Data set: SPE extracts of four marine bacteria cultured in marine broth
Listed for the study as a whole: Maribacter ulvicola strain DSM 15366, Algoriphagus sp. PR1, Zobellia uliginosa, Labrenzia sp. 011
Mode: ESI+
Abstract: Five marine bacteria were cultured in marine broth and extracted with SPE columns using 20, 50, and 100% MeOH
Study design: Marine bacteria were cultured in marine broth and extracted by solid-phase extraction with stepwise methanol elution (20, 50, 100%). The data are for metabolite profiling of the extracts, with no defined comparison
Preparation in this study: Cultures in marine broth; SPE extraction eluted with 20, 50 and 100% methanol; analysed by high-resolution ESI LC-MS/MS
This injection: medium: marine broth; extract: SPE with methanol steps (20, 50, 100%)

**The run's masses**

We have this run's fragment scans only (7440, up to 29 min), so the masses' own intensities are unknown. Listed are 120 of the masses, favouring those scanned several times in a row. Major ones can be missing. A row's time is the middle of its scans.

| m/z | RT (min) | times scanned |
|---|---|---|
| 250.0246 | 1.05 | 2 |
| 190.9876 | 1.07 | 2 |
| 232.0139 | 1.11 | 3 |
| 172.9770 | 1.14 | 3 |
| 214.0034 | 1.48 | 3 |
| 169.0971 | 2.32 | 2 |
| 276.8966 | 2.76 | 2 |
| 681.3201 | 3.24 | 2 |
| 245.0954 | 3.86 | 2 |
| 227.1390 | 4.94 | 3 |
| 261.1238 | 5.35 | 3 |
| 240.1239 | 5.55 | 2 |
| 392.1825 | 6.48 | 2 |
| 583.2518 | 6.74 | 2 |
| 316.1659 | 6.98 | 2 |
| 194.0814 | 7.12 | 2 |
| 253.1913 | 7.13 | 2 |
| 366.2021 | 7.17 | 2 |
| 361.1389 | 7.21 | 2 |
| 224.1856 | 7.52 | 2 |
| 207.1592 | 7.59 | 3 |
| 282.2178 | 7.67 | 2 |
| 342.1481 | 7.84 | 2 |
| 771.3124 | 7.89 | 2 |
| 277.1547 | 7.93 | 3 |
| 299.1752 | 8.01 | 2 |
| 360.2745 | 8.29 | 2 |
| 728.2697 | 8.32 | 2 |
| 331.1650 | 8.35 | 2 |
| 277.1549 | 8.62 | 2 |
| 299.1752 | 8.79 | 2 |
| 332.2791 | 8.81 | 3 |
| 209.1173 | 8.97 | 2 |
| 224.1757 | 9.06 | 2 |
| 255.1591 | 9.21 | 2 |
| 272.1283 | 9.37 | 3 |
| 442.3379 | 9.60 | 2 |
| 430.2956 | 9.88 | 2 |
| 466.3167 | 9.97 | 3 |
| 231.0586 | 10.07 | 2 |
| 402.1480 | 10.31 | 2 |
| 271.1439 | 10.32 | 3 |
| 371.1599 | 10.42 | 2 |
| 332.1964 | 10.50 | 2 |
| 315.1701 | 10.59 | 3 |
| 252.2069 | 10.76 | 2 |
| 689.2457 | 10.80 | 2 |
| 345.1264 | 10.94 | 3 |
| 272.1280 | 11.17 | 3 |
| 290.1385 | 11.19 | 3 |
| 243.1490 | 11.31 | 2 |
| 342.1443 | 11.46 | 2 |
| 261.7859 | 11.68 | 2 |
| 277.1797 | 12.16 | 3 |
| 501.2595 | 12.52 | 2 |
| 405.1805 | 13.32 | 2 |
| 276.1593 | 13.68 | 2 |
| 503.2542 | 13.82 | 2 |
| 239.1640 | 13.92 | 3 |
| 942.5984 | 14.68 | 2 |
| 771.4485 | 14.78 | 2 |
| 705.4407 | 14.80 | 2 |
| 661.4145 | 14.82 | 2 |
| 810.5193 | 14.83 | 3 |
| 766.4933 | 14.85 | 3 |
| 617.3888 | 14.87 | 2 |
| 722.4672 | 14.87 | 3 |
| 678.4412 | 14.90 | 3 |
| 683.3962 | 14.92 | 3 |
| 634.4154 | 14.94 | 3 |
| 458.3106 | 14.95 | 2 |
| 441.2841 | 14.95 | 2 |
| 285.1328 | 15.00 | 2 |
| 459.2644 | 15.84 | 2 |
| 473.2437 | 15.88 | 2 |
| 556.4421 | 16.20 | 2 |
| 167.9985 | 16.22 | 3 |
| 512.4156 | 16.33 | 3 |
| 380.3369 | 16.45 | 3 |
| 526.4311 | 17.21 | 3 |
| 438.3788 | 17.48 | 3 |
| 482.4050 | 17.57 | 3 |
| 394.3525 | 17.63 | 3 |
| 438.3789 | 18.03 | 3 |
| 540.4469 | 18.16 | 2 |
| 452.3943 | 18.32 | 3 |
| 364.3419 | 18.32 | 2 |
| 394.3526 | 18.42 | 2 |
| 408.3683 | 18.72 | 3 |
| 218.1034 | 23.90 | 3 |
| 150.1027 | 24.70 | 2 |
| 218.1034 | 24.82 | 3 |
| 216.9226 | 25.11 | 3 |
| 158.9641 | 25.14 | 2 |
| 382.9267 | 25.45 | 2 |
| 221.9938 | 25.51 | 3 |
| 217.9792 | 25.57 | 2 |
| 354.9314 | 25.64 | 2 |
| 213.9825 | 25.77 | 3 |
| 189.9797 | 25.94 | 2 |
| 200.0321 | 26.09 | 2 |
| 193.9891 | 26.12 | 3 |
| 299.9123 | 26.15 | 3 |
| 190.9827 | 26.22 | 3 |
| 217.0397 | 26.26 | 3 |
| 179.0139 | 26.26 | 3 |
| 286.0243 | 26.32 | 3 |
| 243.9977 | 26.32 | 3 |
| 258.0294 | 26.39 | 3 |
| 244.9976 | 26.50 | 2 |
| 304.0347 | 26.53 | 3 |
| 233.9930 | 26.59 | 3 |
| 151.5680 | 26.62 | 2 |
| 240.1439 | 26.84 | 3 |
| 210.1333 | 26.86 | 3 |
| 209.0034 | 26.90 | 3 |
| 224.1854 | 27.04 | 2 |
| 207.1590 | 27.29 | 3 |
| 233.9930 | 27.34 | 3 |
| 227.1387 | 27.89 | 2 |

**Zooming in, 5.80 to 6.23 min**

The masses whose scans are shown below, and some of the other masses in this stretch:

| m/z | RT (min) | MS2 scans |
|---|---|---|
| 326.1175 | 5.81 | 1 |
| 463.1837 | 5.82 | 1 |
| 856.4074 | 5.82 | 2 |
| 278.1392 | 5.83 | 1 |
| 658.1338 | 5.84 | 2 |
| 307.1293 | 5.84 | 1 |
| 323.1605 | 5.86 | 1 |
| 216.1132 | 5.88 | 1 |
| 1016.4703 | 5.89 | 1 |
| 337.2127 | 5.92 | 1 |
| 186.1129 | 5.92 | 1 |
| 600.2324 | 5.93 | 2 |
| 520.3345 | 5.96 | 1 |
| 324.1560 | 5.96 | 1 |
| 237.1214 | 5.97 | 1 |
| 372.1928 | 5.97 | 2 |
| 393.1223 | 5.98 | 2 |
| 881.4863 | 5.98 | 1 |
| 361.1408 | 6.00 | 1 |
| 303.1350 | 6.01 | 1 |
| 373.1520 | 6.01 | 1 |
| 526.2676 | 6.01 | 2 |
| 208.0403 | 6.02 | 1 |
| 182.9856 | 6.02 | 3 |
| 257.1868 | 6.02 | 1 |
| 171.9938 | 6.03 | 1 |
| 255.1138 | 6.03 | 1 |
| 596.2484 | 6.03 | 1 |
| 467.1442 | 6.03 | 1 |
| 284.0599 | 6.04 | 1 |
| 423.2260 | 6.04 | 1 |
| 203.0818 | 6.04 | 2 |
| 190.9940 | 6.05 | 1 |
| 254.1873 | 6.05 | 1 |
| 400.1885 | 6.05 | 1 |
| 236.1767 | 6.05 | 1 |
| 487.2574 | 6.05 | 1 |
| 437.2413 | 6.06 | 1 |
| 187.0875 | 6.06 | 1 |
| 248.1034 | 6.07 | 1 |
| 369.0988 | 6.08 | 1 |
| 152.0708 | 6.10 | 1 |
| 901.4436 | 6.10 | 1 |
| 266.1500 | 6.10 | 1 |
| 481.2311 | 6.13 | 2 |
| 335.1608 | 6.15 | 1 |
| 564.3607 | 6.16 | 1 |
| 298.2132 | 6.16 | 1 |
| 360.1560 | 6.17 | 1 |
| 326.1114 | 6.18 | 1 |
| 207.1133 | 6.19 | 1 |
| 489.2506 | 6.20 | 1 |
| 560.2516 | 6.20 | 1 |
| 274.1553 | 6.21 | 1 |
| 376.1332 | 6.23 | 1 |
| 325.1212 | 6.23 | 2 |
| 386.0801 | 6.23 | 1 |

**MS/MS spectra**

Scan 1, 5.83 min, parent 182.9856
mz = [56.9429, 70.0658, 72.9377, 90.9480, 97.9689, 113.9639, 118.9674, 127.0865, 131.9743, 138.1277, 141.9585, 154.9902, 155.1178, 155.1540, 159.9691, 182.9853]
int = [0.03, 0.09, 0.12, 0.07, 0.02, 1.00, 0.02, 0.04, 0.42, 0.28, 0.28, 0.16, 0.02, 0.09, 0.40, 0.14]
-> Likely inorganic or metal-containing ion.

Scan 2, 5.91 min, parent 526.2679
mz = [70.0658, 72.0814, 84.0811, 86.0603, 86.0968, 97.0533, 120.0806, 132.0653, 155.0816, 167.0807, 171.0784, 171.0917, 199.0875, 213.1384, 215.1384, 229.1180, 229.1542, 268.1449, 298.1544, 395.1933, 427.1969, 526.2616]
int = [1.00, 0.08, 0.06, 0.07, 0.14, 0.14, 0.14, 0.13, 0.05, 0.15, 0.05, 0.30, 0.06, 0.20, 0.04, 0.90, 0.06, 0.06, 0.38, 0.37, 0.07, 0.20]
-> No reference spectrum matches. Formula: undetermined. By mass alone: 171.0917 C11H11N2+, 155.0816 C7H11N2O2+, 132.0653 C5H10NO3+, 120.0806 C8H10N+, 86.0968 C5H12N+, 86.0603 C4H8NO+, 84.0811 C5H10N+, 72.0814 C4H10N+, 70.0658 C4H8N+.

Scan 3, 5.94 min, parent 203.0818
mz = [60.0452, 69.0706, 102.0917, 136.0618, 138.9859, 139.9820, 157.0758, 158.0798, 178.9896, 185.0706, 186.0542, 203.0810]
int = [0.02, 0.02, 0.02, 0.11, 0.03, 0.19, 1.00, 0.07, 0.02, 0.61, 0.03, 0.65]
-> Ion C11H11N2O2+, likely [M+H]+ of C11H10N2O2; structure open.
Annotated peaks:
203.0810 = precursor
185.0706 = C11H9N2O+ loss of H2O
157.0758 = C10H9N2+ loss of CH2O2

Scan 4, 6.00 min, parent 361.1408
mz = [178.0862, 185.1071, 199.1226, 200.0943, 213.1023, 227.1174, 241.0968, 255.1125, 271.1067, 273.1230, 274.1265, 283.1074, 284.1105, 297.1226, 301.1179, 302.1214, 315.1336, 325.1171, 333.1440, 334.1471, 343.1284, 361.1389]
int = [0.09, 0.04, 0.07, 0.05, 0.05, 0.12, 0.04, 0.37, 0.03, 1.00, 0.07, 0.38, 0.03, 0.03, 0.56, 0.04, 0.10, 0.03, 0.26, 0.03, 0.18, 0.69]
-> Ion C18H21N2O6+, likely [M+H]+ of C18H20N2O6; structure open.
Possible structures for C18H20N2O6 [M+H]+ (probability):
CC1=C(CCC(=O)O)C(=Cc2[nH]c(C=O)c(C)c2CCC(=O)O)NC1=O (in silico) 0.09
Cc1c(-c2[nH]c(C=O)c(CCC(=O)O)c2C)[nH]c(C=O)c1CCC(=O)O (in silico) 0.03
Cc1c(C=O)[nH]c(-c2[nH]c(C=O)c(C)c2CCC(=O)O)c1CCC(=O)O (in silico) 0.03
none of these 0.85
Annotated peaks:
361.1389 = precursor
343.1284 = C18H19N2O5+ loss of H2O
333.1440 = C17H21N2O5+ loss of CO
315.1336 = C17H19N2O4+ loss of CH2O2
301.1179 = C16H17N2O4+ loss of C2H4O2
283.1074 = C16H15N2O3+ loss of C2H6O3
273.1230 = C15H17N2O3+ loss of C3H4O3
255.1125 = C15H15N2O2+
241.0968 = C14H13N2O2+
227.1174 = C14H15N2O+
213.1023 = C13H13N2O+
199.1226 = C13H15N2+
185.1071 = C12H13N2+
178.0862 = C10H12NO2+

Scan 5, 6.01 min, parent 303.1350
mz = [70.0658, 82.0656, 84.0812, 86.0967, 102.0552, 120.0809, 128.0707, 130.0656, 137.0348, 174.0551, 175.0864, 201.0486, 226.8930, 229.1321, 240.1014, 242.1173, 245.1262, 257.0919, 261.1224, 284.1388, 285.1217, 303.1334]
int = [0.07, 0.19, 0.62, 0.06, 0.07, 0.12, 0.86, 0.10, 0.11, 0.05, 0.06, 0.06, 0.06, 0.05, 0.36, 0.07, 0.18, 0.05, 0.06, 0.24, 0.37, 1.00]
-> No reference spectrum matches. Formula candidates: C16H19N2O4+ 0.45. By mass alone: 130.0656 C9H8N+, 128.0707 C6H10NO2+, 120.0809 C8H10N+, 102.0552 C4H8NO2+, 86.0967 C5H12N+, 84.0812 C5H10N+, 82.0656 C5H8N+, 70.0658 C4H8N+.

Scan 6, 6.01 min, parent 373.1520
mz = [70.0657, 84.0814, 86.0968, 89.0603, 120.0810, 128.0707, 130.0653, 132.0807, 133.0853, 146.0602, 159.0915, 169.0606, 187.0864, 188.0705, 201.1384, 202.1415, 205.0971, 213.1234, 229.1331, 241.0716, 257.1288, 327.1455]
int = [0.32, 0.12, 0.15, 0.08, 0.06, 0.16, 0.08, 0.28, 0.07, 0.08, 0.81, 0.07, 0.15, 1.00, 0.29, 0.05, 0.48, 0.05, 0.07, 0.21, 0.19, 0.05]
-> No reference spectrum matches. Formula candidates: C18H21N4O5+ 0.16. By mass alone: 169.0606 C7H9N2O3+, 159.0915 C10H11N2+, 132.0807 C9H10N+, 130.0653 C9H8N+, 128.0707 C6H10NO2+, 120.0810 C8H10N+, 89.0603 C4H9O2+, 86.0968 C5H12N+, 84.0814 C5H10N+, 70.0657 C4H8N+.

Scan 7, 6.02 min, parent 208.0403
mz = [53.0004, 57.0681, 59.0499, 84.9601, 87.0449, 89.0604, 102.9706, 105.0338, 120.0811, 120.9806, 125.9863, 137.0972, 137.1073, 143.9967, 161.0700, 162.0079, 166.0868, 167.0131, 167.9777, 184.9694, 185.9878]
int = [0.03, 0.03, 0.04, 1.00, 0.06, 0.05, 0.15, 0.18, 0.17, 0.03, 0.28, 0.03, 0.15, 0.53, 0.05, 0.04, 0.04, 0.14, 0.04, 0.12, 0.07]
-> Likely inorganic or metal-containing ion.

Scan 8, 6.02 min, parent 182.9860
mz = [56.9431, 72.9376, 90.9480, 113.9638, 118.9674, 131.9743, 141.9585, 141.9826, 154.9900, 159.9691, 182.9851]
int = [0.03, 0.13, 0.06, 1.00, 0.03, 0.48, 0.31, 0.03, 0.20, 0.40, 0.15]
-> Likely inorganic or metal-containing ion.

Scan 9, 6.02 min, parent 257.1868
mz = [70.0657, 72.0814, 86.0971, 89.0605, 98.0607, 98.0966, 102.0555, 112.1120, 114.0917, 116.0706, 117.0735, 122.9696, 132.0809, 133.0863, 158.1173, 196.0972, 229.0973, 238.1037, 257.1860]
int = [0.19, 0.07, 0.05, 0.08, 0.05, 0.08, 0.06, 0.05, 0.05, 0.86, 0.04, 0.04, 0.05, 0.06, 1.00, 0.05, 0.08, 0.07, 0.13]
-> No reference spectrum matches. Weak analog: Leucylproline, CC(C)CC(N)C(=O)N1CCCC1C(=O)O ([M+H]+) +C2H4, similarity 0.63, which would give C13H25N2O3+. Formula candidates: C13H25N2O3+ 0.66. If right, neutral C13H24N2O3, [M+H]+. Under C13H25N2O3+: fragments: 158.1173 C8H16NO2+, 132.0809 C9H10N+, 116.0706 C5H10NO2+, 114.0917 C6H12NO+, 112.1120 C7H14N+, 102.0555 C4H8NO2+, 98.0966 C6H12N+, 98.0607 C5H8NO+, 86.0971 C5H12N+, 72.0814 C4H10N+, 70.0657 C4H8N+.

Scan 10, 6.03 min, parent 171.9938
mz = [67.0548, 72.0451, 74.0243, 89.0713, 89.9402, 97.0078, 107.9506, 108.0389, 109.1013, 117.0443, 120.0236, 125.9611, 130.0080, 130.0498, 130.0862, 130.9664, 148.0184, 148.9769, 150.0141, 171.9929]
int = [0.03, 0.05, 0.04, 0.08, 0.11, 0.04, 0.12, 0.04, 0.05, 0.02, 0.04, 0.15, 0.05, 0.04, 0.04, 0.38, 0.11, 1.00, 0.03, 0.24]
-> Likely inorganic or metal-containing ion.

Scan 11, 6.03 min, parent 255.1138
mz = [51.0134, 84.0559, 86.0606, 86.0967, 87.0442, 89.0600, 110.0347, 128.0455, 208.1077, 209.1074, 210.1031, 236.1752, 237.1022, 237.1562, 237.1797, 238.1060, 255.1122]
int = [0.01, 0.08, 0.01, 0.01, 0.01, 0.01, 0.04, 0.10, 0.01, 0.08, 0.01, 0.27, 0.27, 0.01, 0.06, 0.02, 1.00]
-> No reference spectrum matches. Formula: undetermined. Precursor loses H2O to 237.1022, CH2O2 to 209.1074.

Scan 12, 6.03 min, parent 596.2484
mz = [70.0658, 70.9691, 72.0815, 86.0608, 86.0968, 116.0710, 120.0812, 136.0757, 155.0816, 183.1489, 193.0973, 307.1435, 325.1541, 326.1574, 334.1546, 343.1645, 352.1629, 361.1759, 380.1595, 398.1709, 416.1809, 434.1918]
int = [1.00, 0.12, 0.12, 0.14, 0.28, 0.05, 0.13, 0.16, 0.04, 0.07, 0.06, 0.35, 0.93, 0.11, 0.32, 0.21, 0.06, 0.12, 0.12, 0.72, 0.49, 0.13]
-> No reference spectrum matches. Formula: undetermined. By mass alone: 120.0812 C8H10N+, 116.0710 C5H10NO2+, 86.0968 C5H12N+, 86.0608 C4H8NO+, 72.0815 C4H10N+, 70.0658 C4H8N+.

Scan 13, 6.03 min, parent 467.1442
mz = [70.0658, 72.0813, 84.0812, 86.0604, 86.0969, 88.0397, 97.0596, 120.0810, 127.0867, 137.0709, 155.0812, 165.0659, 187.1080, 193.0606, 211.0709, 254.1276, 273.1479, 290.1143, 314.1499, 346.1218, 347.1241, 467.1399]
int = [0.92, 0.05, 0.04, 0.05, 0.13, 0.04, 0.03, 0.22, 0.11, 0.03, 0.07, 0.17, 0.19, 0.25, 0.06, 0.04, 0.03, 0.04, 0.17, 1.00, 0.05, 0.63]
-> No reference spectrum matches. Formula candidates: C24H23N2O8+ 0.12. By mass alone: 127.0867 C6H11N2O+, 120.0810 C8H10N+, 86.0969 C5H12N+, 70.0658 C4H8N+.

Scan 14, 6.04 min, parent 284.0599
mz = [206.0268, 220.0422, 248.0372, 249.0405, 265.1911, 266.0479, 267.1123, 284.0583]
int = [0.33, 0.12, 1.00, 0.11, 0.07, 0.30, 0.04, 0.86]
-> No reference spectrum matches. Formula candidates: C12H14NO5S+ 0.09.

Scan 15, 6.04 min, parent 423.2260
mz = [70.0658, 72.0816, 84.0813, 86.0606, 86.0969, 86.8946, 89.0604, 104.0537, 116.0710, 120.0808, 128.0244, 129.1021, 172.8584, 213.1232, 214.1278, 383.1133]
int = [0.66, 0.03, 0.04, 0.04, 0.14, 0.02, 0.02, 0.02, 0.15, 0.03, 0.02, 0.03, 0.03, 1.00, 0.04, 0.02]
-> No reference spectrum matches. Formula: undetermined. By mass alone: 116.0710 C5H10NO2+, 86.0969 C5H12N+, 70.0658 C4H8N+.

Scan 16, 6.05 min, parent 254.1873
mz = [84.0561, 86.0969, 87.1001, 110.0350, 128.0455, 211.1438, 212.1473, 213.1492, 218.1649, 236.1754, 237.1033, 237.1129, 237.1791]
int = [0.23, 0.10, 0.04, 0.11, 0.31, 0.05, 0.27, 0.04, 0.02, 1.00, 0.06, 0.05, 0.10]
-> Ion C13H24N3O2+, likely [M+H]+ of C13H23N3O2; structure open.
Annotated peaks:
236.1754 = C13H22N3O+ loss of H2O
211.1438 = C11H19N2O2+ loss of C2H5N
128.0455 = C4H6N3O2+
110.0350 = C4H4N3O+
86.0969 = C5H12N+
84.0561 = C3H6N3+

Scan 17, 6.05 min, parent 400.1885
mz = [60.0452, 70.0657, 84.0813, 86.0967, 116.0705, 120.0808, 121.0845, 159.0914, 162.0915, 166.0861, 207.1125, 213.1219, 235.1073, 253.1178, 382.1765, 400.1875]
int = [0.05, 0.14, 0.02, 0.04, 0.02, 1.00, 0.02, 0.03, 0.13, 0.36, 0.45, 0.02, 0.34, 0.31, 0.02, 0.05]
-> [M+H]+ of C21H25N3O5; probably Phe-Ser-Phe, NC(Cc1ccccc1)C(=O)NC(CO)C(=O)NC(Cc1ccccc1)C(=O)O or a near isomer. Likely class: Polypeptides.
Annotated peaks:
400.1875 = precursor
253.1178 = C12H17N2O4+
235.1073 = C12H15N2O3+
207.1125 = C11H15N2O2+
166.0861 = C9H12NO2+
162.0915 = C10H12NO+
120.0808 = C8H10N+
86.0967 = C5H12N+
70.0657 = C4H8N+
60.0452 = C2H6NO+

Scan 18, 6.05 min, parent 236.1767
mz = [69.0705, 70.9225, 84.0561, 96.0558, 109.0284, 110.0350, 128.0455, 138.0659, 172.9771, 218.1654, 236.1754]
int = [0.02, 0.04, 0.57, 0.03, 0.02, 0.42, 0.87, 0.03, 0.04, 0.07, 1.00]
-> Elutes with scan 16, and the two masses fit one molecule, C13H23N3O2, as [M+H]+ there and [M+H-H2O]+ here. So this ion is probably C13H22N3O+.
Annotated peaks:
236.1754 = precursor
218.1654 = C13H20N3+ loss of H2O
110.0350 = C4H4N3O+
84.0561 = C3H6N3+

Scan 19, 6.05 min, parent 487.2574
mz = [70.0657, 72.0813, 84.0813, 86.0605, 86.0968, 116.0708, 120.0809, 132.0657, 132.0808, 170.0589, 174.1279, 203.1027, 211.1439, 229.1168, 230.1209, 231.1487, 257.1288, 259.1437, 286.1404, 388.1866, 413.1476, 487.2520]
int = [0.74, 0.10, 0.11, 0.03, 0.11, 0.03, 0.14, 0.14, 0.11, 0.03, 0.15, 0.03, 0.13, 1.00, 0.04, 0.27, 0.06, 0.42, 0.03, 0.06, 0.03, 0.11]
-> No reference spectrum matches. Formula: undetermined. By mass alone: 174.1279 C12H16N+, 132.0808 C9H10N+, 132.0657 C5H10NO3+, 120.0809 C8H10N+, 86.0968 C5H12N+, 84.0813 C5H10N+, 72.0813 C4H10N+, 70.0657 C4H8N+.

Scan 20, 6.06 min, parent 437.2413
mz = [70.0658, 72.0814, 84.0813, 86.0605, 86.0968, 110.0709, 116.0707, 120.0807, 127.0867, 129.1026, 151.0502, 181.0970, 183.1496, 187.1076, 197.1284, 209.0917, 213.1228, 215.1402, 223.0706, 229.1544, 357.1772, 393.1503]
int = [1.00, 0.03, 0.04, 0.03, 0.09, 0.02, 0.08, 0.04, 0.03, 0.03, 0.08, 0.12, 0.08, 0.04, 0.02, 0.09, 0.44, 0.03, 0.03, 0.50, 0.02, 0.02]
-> Ion C21H33N4O6+, likely [M+H]+ of C21H32N4O6; structure open. Likely class: Polypeptides.
Annotated peaks:
229.1544 = C11H21N2O3+
213.1228 = C10H17N2O3+
209.0917 = C10H13N2O3+
183.1496 = C10H19N2O+
181.0970 = C9H13N2O2+
151.0502 = C7H7N2O2+
116.0707 = C5H10NO2+
86.0968 = C5H12N+
84.0813 = C5H10N+
70.0658 = C4H8N+

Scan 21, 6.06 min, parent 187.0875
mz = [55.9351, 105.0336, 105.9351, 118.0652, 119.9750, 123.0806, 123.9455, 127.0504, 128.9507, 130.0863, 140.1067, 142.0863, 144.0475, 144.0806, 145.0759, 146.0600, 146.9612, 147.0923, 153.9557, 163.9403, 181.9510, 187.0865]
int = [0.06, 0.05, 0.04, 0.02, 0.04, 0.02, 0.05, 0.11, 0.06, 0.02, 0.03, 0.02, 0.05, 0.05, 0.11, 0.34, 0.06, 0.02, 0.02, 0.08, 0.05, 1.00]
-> Tentative composition C11H11N2O+. This spectrum alone may not be enough to confirm it.

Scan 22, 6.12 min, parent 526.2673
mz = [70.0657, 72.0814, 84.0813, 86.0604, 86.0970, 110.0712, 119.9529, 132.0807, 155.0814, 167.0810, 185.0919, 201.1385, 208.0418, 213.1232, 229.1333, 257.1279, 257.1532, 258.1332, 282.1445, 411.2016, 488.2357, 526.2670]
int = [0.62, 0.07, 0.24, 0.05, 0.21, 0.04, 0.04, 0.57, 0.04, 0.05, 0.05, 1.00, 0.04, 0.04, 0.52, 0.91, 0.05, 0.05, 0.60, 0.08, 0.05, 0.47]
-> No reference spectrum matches. Formula: undetermined. By mass alone: 132.0807 C9H10N+, 86.0970 C5H12N+, 86.0604 C4H8NO+, 84.0813 C5H10N+, 72.0814 C4H10N+, 70.0657 C4H8N+.

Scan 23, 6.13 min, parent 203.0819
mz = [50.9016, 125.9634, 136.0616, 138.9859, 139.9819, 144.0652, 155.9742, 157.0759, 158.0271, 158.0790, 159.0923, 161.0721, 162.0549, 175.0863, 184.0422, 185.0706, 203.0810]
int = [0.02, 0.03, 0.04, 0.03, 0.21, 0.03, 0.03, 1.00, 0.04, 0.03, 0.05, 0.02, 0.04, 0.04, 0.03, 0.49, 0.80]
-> Ion C11H11N2O2+, likely [M+H]+ of C11H10N2O2; structure open.
Annotated peaks:
203.0810 = precursor
185.0706 = C11H9N2O+ loss of H2O
175.0863 = C10H11N2O+ loss of CO
159.0923 = C10H11N2+ loss of CO2
157.0759 = C10H9N2+ loss of CH2O2

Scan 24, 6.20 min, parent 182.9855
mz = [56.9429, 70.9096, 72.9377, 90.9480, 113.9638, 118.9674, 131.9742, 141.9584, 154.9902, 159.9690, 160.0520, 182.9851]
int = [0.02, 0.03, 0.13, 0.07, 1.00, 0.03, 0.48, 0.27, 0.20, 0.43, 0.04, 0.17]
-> Likely inorganic or metal-containing ion.

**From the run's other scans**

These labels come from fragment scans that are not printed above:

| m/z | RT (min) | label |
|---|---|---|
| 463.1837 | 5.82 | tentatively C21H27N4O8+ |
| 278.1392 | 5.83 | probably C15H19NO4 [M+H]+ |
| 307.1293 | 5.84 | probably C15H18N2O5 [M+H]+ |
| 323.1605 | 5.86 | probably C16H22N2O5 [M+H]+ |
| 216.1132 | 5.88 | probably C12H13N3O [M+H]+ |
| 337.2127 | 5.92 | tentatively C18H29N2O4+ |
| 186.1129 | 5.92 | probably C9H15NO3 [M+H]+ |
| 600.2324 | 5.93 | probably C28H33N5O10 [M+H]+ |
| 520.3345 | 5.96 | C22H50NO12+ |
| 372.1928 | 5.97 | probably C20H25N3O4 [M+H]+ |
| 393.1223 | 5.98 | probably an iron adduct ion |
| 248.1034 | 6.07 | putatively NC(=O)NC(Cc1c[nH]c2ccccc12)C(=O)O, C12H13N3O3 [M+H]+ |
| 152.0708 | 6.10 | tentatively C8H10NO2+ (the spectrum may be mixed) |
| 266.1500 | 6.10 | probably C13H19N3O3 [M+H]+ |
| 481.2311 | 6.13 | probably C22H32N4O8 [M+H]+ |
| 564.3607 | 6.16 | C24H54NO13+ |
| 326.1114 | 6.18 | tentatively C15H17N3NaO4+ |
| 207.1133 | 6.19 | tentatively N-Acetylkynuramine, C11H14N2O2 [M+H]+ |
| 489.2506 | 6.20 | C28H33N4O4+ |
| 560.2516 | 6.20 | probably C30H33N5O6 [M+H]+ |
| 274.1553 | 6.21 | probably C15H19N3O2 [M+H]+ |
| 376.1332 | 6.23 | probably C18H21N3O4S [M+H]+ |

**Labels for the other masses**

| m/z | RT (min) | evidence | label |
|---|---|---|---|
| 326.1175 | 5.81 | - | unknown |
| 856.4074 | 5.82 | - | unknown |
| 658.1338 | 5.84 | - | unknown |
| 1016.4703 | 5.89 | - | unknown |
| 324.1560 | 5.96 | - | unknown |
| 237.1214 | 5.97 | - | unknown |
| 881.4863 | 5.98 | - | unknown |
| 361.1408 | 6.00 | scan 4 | probably C18H20N2O6 [M+H]+ |
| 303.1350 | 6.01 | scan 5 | unknown |
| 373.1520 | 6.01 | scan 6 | unknown |
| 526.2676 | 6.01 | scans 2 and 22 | unknown |
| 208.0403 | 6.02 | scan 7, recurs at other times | probably an inorganic or metal-containing ion (perhaps background, or a peak's tail) |
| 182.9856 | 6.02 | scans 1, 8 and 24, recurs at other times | probably an inorganic or metal-containing ion (perhaps background, or a peak's tail) |
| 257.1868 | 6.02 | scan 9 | unknown |
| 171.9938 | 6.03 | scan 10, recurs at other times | probably an inorganic or metal-containing ion (perhaps background, or a peak's tail) |
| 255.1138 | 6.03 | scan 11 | unknown |
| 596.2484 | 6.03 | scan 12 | unknown |
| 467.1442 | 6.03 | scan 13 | unknown |
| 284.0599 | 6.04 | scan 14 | unknown |
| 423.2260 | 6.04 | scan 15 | unknown |
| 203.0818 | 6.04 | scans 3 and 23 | probably C11H10N2O2 [M+H]+ |
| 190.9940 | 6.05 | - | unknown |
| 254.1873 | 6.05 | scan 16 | probably C13H23N3O2 [M+H]+ |
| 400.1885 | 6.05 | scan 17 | likely Phe-Ser-Phe or an isomer, C21H25N3O5 [M+H]+ |
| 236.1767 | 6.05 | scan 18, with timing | probably [M+H-H2O]+ of the molecule that gives 254.1873 (C13H23N3O2) |
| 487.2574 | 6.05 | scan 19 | unknown |
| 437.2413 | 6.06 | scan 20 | probably C21H32N4O6 [M+H]+ |
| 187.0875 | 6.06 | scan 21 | tentatively C11H11N2O+ |
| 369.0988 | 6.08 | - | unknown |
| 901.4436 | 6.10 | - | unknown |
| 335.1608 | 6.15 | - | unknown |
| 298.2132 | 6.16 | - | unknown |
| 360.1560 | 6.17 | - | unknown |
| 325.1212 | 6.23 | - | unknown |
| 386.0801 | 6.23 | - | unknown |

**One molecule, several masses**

- At 6.05 min, 2 masses probably come from one molecule, C13H23N3O2: 254.1873 [M+H]+ and 236.1767 [M+H-H2O]+.